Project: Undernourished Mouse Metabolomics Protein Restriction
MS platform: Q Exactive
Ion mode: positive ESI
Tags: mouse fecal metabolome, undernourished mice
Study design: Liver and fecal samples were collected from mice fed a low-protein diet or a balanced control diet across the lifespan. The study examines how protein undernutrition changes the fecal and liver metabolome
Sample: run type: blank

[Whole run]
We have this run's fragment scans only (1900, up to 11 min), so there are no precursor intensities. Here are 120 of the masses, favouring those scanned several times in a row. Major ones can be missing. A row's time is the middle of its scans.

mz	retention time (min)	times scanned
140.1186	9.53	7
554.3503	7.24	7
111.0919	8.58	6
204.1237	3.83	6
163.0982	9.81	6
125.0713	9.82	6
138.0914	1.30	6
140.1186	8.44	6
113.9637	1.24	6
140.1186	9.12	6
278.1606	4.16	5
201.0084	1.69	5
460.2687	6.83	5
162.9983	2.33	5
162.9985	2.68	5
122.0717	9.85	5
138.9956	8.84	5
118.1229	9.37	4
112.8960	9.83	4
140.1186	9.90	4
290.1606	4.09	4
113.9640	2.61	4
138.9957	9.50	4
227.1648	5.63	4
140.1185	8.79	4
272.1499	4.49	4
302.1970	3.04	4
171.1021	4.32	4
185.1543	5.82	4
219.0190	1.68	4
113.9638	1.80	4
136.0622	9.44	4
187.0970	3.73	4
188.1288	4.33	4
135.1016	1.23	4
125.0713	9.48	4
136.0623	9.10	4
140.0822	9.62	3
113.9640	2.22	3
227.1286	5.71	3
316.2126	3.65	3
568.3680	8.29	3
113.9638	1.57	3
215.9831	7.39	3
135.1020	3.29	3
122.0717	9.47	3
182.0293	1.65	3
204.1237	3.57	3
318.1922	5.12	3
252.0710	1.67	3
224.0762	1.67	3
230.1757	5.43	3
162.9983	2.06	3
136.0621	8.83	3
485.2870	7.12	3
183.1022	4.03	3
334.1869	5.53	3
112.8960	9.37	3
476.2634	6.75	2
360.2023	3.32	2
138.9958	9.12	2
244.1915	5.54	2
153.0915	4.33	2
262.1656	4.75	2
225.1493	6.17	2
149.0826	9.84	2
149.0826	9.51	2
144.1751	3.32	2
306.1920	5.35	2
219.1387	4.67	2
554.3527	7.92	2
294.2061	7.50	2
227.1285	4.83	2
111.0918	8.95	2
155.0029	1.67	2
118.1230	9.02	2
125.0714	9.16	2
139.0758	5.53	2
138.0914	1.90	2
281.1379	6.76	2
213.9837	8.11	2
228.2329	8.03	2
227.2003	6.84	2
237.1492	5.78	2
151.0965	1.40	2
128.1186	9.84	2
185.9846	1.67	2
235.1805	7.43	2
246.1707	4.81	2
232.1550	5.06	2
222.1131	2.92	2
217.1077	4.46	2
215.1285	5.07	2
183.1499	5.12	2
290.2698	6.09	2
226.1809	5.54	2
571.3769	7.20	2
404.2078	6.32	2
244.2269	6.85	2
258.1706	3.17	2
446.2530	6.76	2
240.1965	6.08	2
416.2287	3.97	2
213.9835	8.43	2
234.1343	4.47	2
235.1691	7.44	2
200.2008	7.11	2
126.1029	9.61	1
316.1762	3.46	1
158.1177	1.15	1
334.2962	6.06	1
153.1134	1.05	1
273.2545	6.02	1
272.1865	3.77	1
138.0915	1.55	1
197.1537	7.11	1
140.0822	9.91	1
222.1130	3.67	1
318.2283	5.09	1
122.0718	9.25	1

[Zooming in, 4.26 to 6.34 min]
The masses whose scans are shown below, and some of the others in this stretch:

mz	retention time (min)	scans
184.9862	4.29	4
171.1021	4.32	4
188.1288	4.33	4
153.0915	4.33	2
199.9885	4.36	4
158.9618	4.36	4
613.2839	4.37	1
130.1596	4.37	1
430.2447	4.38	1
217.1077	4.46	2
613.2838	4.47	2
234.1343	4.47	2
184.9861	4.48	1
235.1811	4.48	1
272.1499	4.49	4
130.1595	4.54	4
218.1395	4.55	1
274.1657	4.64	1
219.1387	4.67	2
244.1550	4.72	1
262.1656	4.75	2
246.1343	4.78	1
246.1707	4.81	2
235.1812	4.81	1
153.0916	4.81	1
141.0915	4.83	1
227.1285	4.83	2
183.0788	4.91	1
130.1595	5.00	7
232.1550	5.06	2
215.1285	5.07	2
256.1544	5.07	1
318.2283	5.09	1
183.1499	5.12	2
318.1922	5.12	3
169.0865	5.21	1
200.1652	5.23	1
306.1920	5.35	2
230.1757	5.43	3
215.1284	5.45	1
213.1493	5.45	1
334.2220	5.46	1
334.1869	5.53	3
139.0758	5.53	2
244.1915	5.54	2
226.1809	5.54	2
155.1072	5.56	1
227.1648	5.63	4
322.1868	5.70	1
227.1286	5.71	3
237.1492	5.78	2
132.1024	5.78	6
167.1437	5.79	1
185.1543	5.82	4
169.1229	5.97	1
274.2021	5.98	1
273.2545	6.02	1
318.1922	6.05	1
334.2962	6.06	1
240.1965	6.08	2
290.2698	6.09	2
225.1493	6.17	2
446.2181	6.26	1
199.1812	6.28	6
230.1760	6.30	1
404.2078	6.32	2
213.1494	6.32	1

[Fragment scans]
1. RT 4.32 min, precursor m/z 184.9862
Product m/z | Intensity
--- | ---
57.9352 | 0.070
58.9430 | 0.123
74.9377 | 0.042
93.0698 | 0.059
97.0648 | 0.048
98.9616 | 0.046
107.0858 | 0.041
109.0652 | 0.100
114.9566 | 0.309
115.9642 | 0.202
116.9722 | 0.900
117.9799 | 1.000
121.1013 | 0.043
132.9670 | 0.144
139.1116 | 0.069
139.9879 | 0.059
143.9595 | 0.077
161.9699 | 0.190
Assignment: Likely inorganic or metal-containing ion. Estimated probability 0.80.

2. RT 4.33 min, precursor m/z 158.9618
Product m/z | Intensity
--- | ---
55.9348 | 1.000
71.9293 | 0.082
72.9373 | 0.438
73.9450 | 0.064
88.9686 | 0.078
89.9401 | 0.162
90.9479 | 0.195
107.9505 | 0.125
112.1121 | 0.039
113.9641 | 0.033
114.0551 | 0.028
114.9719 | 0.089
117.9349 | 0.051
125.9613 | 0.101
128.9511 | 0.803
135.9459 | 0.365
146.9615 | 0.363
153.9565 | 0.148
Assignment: Likely salt cluster ion. Estimated probability 0.80.

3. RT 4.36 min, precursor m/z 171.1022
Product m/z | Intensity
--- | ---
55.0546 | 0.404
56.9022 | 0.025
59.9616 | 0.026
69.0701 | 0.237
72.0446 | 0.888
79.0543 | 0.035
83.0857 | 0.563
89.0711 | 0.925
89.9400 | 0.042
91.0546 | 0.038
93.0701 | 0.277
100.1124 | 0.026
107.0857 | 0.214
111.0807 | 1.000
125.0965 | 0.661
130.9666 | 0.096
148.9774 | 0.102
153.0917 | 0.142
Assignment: C9H15O3+; most likely C9H14O3 as [M+H]+. No structure assigned. Estimated probability 0.83.
Peak formulas, by exact mass: 153.0917: C9H13O2+ loss of H2O | 125.0965: C8H13O+ loss of CH2O2 | 111.0807: C7H11O+ loss of C2H4O2 | 107.0857: C8H11+ loss of CH2O2 + H2O | 93.0701: C7H9+ loss of C2H6O3 | 83.0857: C6H11+ loss of C3H4O3 | 69.0701: C5H9+ loss of C4H6O3 | 55.0546: C4H7+ loss of C5H8O3

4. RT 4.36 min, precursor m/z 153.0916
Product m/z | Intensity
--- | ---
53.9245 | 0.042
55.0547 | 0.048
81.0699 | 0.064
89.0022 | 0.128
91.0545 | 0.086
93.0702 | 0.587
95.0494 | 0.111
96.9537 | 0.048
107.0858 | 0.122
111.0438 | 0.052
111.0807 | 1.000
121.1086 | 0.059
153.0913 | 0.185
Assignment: Appears at about the same time as scan 3, and the two masses fit one molecule, C9H14O3, as [M+H]+ there and [M+H-H2O]+ here. So this ion is probably C9H13O2+.
Peak formulas, by exact mass: 153.0913: C9H13O2+ (precursor) | 111.0807: C7H11O+ loss of C2H2O | 111.0438: C6H7O2+ loss of C3H6 | 107.0858: C8H11+ loss of CH2O2 | 95.0494: C6H7O+ loss of C3H6O | 93.0702: C7H9+ loss of C2H4O2 | 91.0545: C7H7+ loss of C2H6O2 | 81.0699: C6H9+ loss of C3H4O2 | 55.0547: C4H7+ loss of C5H6O2

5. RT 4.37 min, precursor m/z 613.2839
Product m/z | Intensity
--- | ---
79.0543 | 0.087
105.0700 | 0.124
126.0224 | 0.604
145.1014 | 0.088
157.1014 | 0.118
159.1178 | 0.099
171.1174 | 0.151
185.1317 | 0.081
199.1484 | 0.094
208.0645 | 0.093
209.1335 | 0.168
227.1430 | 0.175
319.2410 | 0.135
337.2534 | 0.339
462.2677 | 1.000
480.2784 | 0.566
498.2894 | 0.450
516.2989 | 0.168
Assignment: Tentatively 3-Sulfocholyltaurine, CC(CCC(=O)NCCS(=O)(=O)O)C1CCC2C3C(O)CC4CC(OS(=O)(=O)O)CCC4(C)C3CC(O)C12C or a related isomer (C26H45NO10S2, [M+NH4]+). Estimated probability 0.52.
Peak formulas, by exact mass: 516.2989: C26H46NO7S+ loss of H3NO3S | 498.2894: C23H48NO6S2+ loss of C3HNO4 | 227.1430: C16H19O+ | 208.0645: C7H14NO4S+ | 199.1484: C15H19+ | 185.1317: C14H17+ | 171.1174: C13H15+ | 159.1178: C12H15+ | 157.1014: C12H13+ | 145.1014: C11H13+ | 126.0224: C2H8NO3S+ | 105.0700: C8H9+ | 79.0543: C6H7+
Candidates for C26H45NO10S2 [M+NH4]+, with the chance of each: 3-Sulfocholyltaurine, CC(CCC(=O)NCCS(=O)(=O)O)C1CCC2C3C(O)CC4CC(OS(=O)(=O)O)CCC4(C)C3CC(O)C12C (0.26) | CC(CCC(=O)NCCS(=O)(=O)O)C1CCC2C3C(OS(=O)(=O)O)CC4CC(O)CCC4(C)C3CC(O)C12C (0.16) | none of these (0.58)

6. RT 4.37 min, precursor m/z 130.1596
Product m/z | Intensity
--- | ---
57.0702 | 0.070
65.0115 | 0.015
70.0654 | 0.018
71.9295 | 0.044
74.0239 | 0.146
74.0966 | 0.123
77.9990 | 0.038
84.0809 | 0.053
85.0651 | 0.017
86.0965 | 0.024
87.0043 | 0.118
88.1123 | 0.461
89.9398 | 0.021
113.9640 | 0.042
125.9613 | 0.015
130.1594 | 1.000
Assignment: The ion is C8H20N+. Estimated probability 0.98. Likely class: Organonitrogen compounds. This scan alone may not settle the call.
Peak formulas, by exact mass: 130.1594: C8H20N+ (precursor) | 88.1123: C5H14N+ loss of C3H6 | 86.0965: C5H12N+ loss of C3H8 | 74.0966: C4H12N+ loss of C4H8 | 57.0702: C4H9+ loss of C4H11N

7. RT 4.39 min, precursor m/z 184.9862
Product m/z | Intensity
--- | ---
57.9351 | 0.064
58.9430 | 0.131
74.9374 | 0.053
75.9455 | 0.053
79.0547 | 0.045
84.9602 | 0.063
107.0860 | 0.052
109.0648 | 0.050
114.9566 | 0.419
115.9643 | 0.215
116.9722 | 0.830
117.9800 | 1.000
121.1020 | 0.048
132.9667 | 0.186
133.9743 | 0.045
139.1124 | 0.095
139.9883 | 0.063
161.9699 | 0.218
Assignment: Likely inorganic or metal-containing ion. Estimated probability 0.80.

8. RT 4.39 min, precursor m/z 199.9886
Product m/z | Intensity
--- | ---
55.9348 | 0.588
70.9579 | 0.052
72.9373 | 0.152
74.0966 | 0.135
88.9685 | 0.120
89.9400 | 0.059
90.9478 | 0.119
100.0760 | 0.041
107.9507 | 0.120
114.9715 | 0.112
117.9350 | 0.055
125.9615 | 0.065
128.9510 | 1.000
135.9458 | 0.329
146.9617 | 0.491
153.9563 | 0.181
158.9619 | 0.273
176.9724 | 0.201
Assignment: Likely inorganic or metal-containing ion. Estimated probability 0.80.

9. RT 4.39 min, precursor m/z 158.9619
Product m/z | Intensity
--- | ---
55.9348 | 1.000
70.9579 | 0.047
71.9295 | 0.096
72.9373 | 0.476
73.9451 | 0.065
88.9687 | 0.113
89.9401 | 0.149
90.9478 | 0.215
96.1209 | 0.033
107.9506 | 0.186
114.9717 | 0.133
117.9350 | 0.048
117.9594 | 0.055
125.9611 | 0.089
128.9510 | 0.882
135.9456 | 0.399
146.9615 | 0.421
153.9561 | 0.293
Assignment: Likely salt cluster ion. Estimated probability 0.80.

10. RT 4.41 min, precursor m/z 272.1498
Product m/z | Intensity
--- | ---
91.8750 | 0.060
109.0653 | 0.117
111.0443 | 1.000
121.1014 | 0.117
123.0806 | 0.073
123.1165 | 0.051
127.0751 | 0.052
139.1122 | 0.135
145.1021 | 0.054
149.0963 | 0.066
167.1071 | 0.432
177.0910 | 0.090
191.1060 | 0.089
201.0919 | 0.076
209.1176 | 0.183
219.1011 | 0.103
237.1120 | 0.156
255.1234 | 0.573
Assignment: Ion formula probably C13H22NO5+. Estimated probability 0.79.
Peak formulas, by exact mass: 255.1234: C13H19O5+ loss of NH3 | 237.1120: C13H17O4+ loss of H2O + NH3 | 219.1011: C13H15O3+ loss of 2 H2O + NH3 | 209.1176: C12H17O3+ loss of CH5NO2 | 201.0919: C13H13O2+ | 191.1060: C12H15O2+ | 177.0910: C11H13O2+ | 167.1071: C10H15O2+ loss of C3H7NO3 | 149.0963: C10H13O+ loss of C3H9NO4 | 145.1021: C11H13+ | 139.1122: C9H15O+ loss of C4H7NO4 | 127.0751: C7H11O2+ loss of C6H11NO3 | 123.1165: C9H15+ loss of C4H7NO5 | 123.0806: C8H11O+ loss of C5H11NO4 | 121.1014: C9H13+ loss of C4H9NO5 | 111.0443: C6H7O2+ loss of C7H15NO3 | 109.0653: C7H9O+ loss of C6H13NO4

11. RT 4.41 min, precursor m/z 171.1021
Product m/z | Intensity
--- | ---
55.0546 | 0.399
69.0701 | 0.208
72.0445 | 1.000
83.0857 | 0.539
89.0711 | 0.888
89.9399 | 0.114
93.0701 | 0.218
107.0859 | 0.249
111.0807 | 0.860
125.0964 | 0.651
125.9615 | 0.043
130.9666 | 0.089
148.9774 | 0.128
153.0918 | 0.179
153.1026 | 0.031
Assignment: C9H15O3+; most likely C9H14O3 as [M+H]+. No structure assigned. Estimated probability 0.83.
Peak formulas, by exact mass: 153.0918: C9H13O2+ loss of H2O | 125.0964: C8H13O+ loss of CH2O2 | 111.0807: C7H11O+ loss of C2H4O2 | 107.0859: C8H11+ loss of CH2O2 + H2O | 93.0701: C7H9+ loss of C2H6O3 | 83.0857: C6H11+ loss of C3H4O3 | 69.0701: C5H9+ loss of C4H6O3 | 55.0546: C4H7+ loss of C5H8O3

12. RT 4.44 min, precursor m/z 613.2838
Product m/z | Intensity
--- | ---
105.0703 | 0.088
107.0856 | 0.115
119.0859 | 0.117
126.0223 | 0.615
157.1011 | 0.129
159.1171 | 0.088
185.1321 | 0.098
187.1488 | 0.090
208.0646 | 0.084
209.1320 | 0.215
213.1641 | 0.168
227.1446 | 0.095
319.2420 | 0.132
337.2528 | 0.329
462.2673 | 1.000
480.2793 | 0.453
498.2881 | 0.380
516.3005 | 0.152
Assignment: Tentatively 3-Sulfocholyltaurine, CC(CCC(=O)NCCS(=O)(=O)O)C1CCC2C3C(O)CC4CC(OS(=O)(=O)O)CCC4(C)C3CC(O)C12C or a related isomer (C26H45NO10S2, [M+NH4]+). Estimated probability 0.52. Likely class: Steroids and steroid derivatives.
Peak formulas, by exact mass: 516.3005: C26H46NO7S+ loss of H3NO3S | 498.2881: C23H48NO6S2+ loss of C3HNO4 | 213.1641: C16H21+ | 208.0646: C7H14NO4S+ | 187.1488: C14H19+ | 185.1321: C14H17+ | 159.1171: C12H15+ | 157.1011: C12H13+ | 126.0223: C2H8NO3S+ | 119.0859: C9H11+ | 107.0856: C8H11+ | 105.0703: C8H9+
Candidates for C26H45NO10S2 [M+NH4]+, with the chance of each: 3-Sulfocholyltaurine, CC(CCC(=O)NCCS(=O)(=O)O)C1CCC2C3C(O)CC4CC(OS(=O)(=O)O)CCC4(C)C3CC(O)C12C (0.26) | CC(CCC(=O)NCCS(=O)(=O)O)C1CCC2C3C(OS(=O)(=O)O)CC4CC(O)CCC4(C)C3CC(O)C12C (0.16) | none of these (0.58)

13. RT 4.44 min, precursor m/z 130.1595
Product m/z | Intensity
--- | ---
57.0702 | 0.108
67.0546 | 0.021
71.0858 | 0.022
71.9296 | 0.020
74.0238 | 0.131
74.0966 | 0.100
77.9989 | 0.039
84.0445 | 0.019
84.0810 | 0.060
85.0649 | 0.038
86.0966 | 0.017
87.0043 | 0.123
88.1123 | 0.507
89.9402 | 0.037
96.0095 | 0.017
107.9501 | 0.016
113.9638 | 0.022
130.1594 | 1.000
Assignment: The ion is C8H20N+. This scan alone may not settle the call. Estimated probability 0.98.
Peak formulas, by exact mass: 130.1594: C8H20N+ (precursor) | 88.1123: C5H14N+ loss of C3H6 | 74.0966: C4H12N+ loss of C4H8 | 71.0858: C5H11+ loss of C3H9N | 57.0702: C4H9+ loss of C4H11N

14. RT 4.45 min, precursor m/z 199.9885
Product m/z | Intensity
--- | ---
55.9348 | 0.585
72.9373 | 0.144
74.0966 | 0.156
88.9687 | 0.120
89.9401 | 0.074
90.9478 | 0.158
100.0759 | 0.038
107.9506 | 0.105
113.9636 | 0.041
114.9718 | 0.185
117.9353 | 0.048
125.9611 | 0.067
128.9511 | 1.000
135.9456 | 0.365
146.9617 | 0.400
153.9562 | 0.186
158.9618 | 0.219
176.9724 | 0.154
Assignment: Likely inorganic or metal-containing ion. Estimated probability 0.80.

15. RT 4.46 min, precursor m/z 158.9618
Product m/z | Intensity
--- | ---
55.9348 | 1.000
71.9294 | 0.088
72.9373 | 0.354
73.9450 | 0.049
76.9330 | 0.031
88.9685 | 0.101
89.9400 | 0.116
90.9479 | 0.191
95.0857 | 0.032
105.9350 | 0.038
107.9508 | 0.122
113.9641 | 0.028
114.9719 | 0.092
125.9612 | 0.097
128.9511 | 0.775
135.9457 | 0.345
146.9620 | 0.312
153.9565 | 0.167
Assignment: Likely salt cluster ion. Estimated probability 0.80.

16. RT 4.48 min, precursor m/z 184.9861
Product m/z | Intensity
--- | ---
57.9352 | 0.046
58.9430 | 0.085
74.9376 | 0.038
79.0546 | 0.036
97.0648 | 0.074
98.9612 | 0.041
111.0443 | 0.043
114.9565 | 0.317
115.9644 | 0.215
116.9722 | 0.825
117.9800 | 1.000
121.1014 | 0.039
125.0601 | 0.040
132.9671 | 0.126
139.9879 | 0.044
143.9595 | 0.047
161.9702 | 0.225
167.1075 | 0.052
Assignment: Likely inorganic or metal-containing ion. Estimated probability 0.80.

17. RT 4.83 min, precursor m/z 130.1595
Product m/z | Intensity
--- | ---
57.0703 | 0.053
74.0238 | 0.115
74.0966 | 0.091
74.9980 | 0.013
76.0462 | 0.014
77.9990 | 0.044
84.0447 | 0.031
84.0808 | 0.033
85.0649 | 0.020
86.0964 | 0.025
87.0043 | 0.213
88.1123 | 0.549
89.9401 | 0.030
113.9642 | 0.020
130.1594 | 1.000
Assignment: The ion is C8H20N+. Estimated probability 1.00.
Peak formulas, by exact mass: 130.1594: C8H20N+ (precursor) | 88.1123: C5H14N+ loss of C3H6 | 86.0964: C5H12N+ loss of C3H8 | 74.0966: C4H12N+ loss of C4H8 | 57.0703: C4H9+ loss of C4H11N

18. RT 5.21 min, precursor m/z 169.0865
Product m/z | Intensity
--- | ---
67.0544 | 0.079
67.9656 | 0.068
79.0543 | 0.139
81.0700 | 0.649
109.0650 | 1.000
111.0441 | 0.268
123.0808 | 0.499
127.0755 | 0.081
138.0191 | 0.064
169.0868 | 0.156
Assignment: C9H13O3+; most likely C9H12O3 as [M+H]+. No structure assigned. Estimated probability 0.95.
Peak formulas, by exact mass: 169.0868: C9H13O3+ (precursor) | 127.0755: C7H11O2+ loss of C2H2O | 123.0808: C8H11O+ loss of CH2O2 | 111.0441: C6H7O2+ loss of C3H6O | 109.0650: C7H9O+ loss of C2H4O2 | 81.0700: C6H9+ loss of C3H4O3 | 79.0543: C6H7+ loss of C3H6O3 | 67.0544: C5H7+ loss of C4H6O3
Candidates for C9H12O3 [M+H]+, with the chance of each: 3-methyl-2-(3-oxobutyl)-2H-furan-5-one, CC(=O)CCC1OC(=O)C=C1C (0.40) | 3,5-dimethyl-5-(2-oxopropyl)furan-2-one, CC(=O)CC1(C)C=C(C)C(=O)O1 (0.10) | CC(=O)CCC1=C(C)COC1=O (in silico) (0.05) | none of these (0.45)

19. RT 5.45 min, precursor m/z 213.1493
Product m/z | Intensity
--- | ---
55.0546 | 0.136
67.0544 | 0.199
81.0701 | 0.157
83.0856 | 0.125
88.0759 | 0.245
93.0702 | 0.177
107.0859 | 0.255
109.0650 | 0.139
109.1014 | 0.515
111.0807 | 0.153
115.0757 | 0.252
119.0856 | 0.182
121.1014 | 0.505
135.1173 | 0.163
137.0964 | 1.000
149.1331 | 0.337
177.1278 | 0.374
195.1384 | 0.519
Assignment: C12H21O3+; most likely C12H20O3 as [M+H]+. No structure assigned. Estimated probability 0.90.
Peak formulas, by exact mass: 195.1384: C12H19O2+ loss of H2O | 177.1278: C12H17O+ loss of 2 H2O | 149.1331: C11H17+ loss of CH2O2 + H2O | 137.0964: C9H13O+ loss of C3H8O2 | 135.1173: C10H15+ loss of C2H6O3 | 121.1014: C9H13+ loss of C3H8O3 | 119.0856: C9H11+ | 115.0757: C6H11O2+ loss of C6H10O | 111.0807: C7H11O+ loss of C5H10O2 | 109.1014: C8H13+ loss of C4H8O3 | 109.0650: C7H9O+ loss of C5H12O2 | 107.0859: C8H11+ loss of C4H10O3 | 93.0702: C7H9+ loss of C5H12O3 | 83.0856: C6H11+ loss of C6H10O3 | 81.0701: C6H9+ loss of C6H12O3 | 67.0544: C5H7+ loss of C7H14O3 | 55.0546: C4H7+ loss of C8H14O3

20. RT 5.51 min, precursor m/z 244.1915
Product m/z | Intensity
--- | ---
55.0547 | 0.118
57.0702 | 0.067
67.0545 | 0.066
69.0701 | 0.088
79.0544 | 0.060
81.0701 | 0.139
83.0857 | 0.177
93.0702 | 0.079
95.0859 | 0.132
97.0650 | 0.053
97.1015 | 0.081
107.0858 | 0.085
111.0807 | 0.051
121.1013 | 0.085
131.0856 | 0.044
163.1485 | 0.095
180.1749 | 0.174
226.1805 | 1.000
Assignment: The ion is C13H26NO3+. Another ion of the same compound would help confirm this. Estimated probability 0.98.
Peak formulas, by exact mass: 226.1805: C13H24NO2+ loss of H2O | 180.1749: C12H22N+ loss of CH2O2 + H2O | 163.1485: C12H19+ | 131.0856: C10H11+ | 121.1013: C9H13+ | 111.0807: C7H11O+ loss of C6H15NO2 | 107.0858: C8H11+ | 97.1015: C7H13+ loss of C6H13NO3 | 97.0650: C6H9O+ loss of C7H17NO2 | 95.0859: C7H11+ loss of C6H15NO3 | 93.0702: C7H9+ | 83.0857: C6H11+ loss of C7H15NO3 | 81.0701: C6H9+ loss of C7H17NO3 | 79.0544: C6H7+ | 69.0701: C5H9+ loss of C8H17NO3 | 67.0545: C5H7+ loss of C8H19NO3 | 57.0702: C4H9+ loss of C9H17NO3 | 55.0547: C4H7+ loss of C9H19NO3

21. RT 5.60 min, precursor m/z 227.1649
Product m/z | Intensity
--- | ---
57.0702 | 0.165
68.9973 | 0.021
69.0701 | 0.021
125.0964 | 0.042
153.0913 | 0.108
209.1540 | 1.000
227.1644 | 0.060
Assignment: The ion is C13H23O3+. Estimated probability 1.00.
Peak formulas, by exact mass: 227.1644: C13H23O3+ (precursor) | 209.1540: C13H21O2+ loss of H2O | 153.0913: C9H13O2+ loss of C4H10O | 125.0964: C8H13O+ loss of C5H10O2 | 57.0702: C4H9+ loss of C9H14O3

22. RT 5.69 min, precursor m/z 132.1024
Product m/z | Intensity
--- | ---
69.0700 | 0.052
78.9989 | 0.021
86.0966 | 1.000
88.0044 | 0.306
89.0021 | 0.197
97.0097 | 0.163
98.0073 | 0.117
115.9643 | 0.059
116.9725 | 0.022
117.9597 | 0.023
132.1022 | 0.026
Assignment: C6H14NO2+; most likely C6H13NO2 as [M+H]+. No structure assigned. Estimated probability 1.00. Likely class: Carboxylic acids and derivatives.
Peak formulas, by exact mass: 132.1022: C6H14NO2+ (precursor) | 86.0966: C5H12N+ loss of CH2O2 | 69.0700: C5H9+ loss of CH5NO2
Candidates for C6H13NO2 [M+H]+, with the chance of each: Leucine, CC(C)CC(N)C(=O)O (0.13) | Isoleucine, CCC(C)C(N)C(=O)O (0.06) | Norleucine, CCCCC(N)C(=O)O (0.04) | none of these (0.77)

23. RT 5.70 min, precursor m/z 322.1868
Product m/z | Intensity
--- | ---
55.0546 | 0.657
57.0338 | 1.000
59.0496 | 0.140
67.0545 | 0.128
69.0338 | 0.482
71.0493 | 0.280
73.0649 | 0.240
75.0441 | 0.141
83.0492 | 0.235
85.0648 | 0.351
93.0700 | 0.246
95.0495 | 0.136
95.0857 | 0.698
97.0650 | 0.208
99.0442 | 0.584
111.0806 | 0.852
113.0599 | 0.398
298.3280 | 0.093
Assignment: C14H28NO7+; most likely C14H24O7 as [M+NH4]+. No structure assigned. Estimated probability 0.97.
Peak formulas, by exact mass: 113.0599: C6H9O2+ | 111.0806: C7H11O+ | 99.0442: C5H7O2+ | 97.0650: C6H9O+ | 95.0857: C7H11+ | 95.0495: C6H7O+ | 93.0700: C7H9+ | 85.0648: C5H9O+ | 83.0492: C5H7O+ | 75.0441: C3H7O2+ | 73.0649: C4H9O+ | 71.0493: C4H7O+ | 69.0338: C4H5O+ | 67.0545: C5H7+ | 59.0496: C3H7O+ | 57.0338: C3H5O+ | 55.0546: C4H7+
Candidates for C14H24O7 [M+NH4]+, with the chance of each: OCC(COCC1CO1)(COCC1CO1)COCC1CO1 (0.07) | 1,2,4-tris(oxiran-2-ylmethoxy)pentan-3-ol, CC(OCC1CO1)C(O)C(COCC1CO1)OCC1CO1 (0.03) | none of these (0.90)

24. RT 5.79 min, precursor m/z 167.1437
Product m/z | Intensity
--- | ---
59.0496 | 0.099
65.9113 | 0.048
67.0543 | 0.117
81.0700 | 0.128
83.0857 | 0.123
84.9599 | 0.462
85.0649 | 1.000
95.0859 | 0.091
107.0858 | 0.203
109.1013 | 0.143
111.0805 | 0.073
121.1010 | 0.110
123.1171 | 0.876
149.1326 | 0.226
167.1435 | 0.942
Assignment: The ion is C11H19O+. Estimated probability 1.00.
Peak formulas, by exact mass: 167.1435: C11H19O+ (precursor) | 149.1326: C11H17+ loss of H2O | 123.1171: C9H15+ loss of C2H4O | 121.1010: C9H13+ loss of C2H6O | 111.0805: C7H11O+ loss of C4H8 | 109.1013: C8H13+ loss of C3H6O | 107.0858: C8H11+ loss of C3H8O | 95.0859: C7H11+ loss of C4H8O | 85.0649: C5H9O+ loss of C6H10 | 83.0857: C6H11+ loss of C5H8O | 81.0700: C6H9+ loss of C5H10O | 67.0543: C5H7+ loss of C6H12O | 59.0496: C3H7O+ loss of C8H12

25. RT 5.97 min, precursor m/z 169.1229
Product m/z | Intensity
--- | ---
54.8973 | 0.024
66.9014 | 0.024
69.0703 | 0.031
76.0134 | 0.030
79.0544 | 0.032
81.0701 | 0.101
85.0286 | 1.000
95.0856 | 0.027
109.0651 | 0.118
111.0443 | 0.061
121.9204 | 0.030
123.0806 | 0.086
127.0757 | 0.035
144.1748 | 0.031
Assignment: C10H17O2+; most likely C10H16O2 as [M+H]+. No structure assigned. Estimated probability 0.99.
Peak formulas, by exact mass: 123.0806: C8H11O+ loss of C2H6O | 111.0443: C6H7O2+ loss of C4H10 | 109.0651: C7H9O+ loss of C3H8O | 85.0286: C4H5O2+ loss of C6H12 | 81.0701: C6H9+ loss of C4H8O2
Candidates for C10H16O2 [M+H]+, with the chance of each: diosphenol, CC1=C(O)C(=O)C(C(C)C)CC1 (0.11) | 6-methyl-2-(2-methylpropyl)-2,3-dihydropyran-4-one, CC1=CC(=O)CC(CC(C)C)O1 (0.09) | 2-butyl-6-methyl-2,3-dihydropyran-4-one, CCCCC1CC(=O)C=C(C)O1 (0.09) | 3,6-dimethyl-2-propan-2-yl-2,3-dihydropyran-4-one, CC1=CC(=O)C(C)C(C(C)C)O1 (0.04) | 5-methyl-5-propan-2-ylcyclohexane-1,3-dione, CC(C)C1(C)CC(=O)CC(=O)C1 (0.04) | none of these (0.63)

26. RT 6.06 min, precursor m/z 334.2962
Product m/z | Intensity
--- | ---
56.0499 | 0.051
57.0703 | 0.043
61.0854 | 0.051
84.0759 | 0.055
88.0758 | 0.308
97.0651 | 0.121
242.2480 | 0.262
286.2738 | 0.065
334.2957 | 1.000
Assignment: The ion is C18H40NO4+. Estimated probability 0.97. Likely class: Organonitrogen compounds.
Peak formulas, by exact mass: 334.2957: C18H40NO4+ (precursor) | 286.2738: C17H36NO2+ loss of CH4O2 | 242.2480: C15H32NO+ loss of C3H8O3 | 97.0651: C6H9O+ | 88.0758: C4H10NO+ | 57.0703: C4H9+ | 56.0499: C3H6N+

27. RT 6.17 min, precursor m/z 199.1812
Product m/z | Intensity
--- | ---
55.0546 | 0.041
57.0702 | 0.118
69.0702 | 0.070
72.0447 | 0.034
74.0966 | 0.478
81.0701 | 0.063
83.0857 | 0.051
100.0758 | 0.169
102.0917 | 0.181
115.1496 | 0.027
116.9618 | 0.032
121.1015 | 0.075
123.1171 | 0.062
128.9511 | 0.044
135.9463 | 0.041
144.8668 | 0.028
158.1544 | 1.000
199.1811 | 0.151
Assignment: The ion is C11H23N2O+. Estimated probability 0.99. Likely class: Organic carbonic acids and derivatives.
Peak formulas, by exact mass: 199.1811: C11H23N2O+ (precursor) | 158.1544: C9H20NO+ loss of C2H3N | 123.1171: C9H15+ loss of C2H8N2O | 121.1015: C9H13+ | 102.0917: C5H12NO+ loss of C6H11N | 100.0758: C5H10NO+ loss of C6H13N | 83.0857: C6H11+ loss of C5H12N2O | 81.0701: C6H9+ loss of C5H14N2O | 74.0966: C4H12N+ loss of C7H11NO | 69.0702: C5H9+ loss of C6H14N2O | 57.0702: C4H9+ loss of C7H14N2O | 55.0546: C4H7+ loss of C7H16N2O

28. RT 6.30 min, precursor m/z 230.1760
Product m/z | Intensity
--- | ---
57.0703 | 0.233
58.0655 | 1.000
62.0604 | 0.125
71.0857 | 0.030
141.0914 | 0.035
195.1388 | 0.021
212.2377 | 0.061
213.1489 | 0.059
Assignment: The ion is C12H24NO3+. Estimated probability 0.96.
Peak formulas, by exact mass: 213.1489: C12H21O3+ loss of NH3 | 62.0604: C2H8NO+ loss of C10H16O2 | 58.0655: C3H8N+ loss of C9H16O3 | 57.0703: C4H9+ loss of C8H15NO3

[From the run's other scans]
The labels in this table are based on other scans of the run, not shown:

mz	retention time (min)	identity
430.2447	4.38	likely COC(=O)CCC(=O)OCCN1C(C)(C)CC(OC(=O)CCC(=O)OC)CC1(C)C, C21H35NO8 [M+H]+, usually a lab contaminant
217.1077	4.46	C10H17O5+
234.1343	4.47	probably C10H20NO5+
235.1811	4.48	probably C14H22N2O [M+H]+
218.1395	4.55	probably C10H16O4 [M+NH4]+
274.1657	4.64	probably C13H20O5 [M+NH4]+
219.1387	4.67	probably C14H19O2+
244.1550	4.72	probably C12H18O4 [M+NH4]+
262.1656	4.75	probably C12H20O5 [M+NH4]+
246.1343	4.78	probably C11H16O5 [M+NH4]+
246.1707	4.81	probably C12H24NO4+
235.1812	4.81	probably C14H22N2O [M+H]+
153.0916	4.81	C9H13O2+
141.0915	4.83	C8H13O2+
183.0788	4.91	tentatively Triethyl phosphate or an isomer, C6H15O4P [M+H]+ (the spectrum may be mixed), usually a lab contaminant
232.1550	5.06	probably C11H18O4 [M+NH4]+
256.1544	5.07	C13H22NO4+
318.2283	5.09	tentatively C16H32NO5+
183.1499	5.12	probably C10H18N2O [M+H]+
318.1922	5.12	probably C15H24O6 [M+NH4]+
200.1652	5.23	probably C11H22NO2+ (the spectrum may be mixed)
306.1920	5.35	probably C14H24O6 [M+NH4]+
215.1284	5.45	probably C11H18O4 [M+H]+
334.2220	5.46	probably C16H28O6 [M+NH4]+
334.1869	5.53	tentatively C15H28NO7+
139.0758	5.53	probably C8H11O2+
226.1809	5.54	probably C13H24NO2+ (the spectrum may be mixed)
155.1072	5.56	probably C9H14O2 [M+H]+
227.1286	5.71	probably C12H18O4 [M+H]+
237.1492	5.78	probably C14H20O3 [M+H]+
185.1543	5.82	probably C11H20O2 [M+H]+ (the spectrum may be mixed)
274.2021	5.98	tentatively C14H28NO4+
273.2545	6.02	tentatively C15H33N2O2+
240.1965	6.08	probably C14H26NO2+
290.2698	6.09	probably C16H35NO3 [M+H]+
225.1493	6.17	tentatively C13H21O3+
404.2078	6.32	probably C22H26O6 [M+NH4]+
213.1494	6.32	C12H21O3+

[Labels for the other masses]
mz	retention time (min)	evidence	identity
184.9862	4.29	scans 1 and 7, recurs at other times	probably an inorganic or metal-containing ion (perhaps background, or a peak's tail)
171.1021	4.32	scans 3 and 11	probably C9H14O3 [M+H]+
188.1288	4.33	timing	probably [M+NH4]+ of the molecule that gives 171.1021 (C9H14O3)
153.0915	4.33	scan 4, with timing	probably [M+H-H2O]+ of the molecule that gives 171.1021 (C9H14O3)
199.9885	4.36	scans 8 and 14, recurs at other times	probably an inorganic or metal-containing ion (perhaps background, or a peak's tail)
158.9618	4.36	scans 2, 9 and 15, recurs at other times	probably a salt cluster ion (perhaps background, or a peak's tail)
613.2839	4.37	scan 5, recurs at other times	tentatively 3-Sulfocholyltaurine or an isomer, C26H45NO10S2 [M+NH4]+ (perhaps background, or a peak's tail)
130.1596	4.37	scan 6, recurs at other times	probably C8H20N+ (perhaps background, or a peak's tail)
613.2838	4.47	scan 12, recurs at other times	tentatively 3-Sulfocholyltaurine or an isomer, C26H45NO10S2 [M+NH4]+ (perhaps background, or a peak's tail)
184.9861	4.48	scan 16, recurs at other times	probably an inorganic or metal-containing ion (perhaps background, or a peak's tail)
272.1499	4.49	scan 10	tentatively C13H22NO5+
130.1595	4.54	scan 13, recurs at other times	probably C8H20N+ (perhaps background, or a peak's tail)
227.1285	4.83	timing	probably [M+H-H2O]+ of the molecule that gives 262.1656 (C12H20O5)
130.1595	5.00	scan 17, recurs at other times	C8H20N+ (perhaps background, or a peak's tail)
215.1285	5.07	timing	probably [M+H]+ of the molecule that gives 232.1550 (C11H18O4)
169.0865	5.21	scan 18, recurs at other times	probably C9H12O3 [M+H]+ (perhaps background, or a peak's tail)
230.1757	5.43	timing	probably [M+NH4]+ of the molecule that gives 213.1493 (C12H20O3)
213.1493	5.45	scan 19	probably C12H20O3 [M+H]+
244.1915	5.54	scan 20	probably C13H26NO3+
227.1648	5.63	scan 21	C13H23O3+
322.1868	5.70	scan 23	probably C14H24O7 [M+NH4]+
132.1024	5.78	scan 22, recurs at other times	probably C6H13NO2 [M+H]+ (perhaps background, or a peak's tail)
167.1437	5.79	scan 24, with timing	probably [M+H-H2O]+ of the molecule that gives 185.1543 (C11H20O2)
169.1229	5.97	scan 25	probably C10H16O2 [M+H]+
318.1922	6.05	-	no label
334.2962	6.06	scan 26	C18H40NO4+
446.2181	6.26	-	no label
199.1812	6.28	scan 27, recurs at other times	C11H23N2O+ (perhaps background, or a peak's tail)
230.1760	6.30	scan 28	C12H24NO3+

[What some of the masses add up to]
- At 4.32 min, 3 masses probably come from one molecule, C9H14O3: 171.1021 [M+H]+, 188.1288 [M+NH4]+ and 153.0915 [M+H-H2O]+.
- At 4.75 min, 2 masses probably come from one molecule, C12H20O5: 262.1656 [M+NH4]+ and 227.1285 [M+H-H2O]+.
- At 5.06 min, 2 masses probably come from one molecule, C11H18O4: 232.1550 [M+NH4]+ and 215.1285 [M+H]+.
- At 5.45 min, 2 masses probably come from one molecule, C12H20O3: 213.1493 [M+H]+ and 230.1757 [M+NH4]+.
- At 5.82 min, 2 masses probably come from one molecule, C11H20O2: 185.1543 [M+H]+ and 167.1437 [M+H-H2O]+.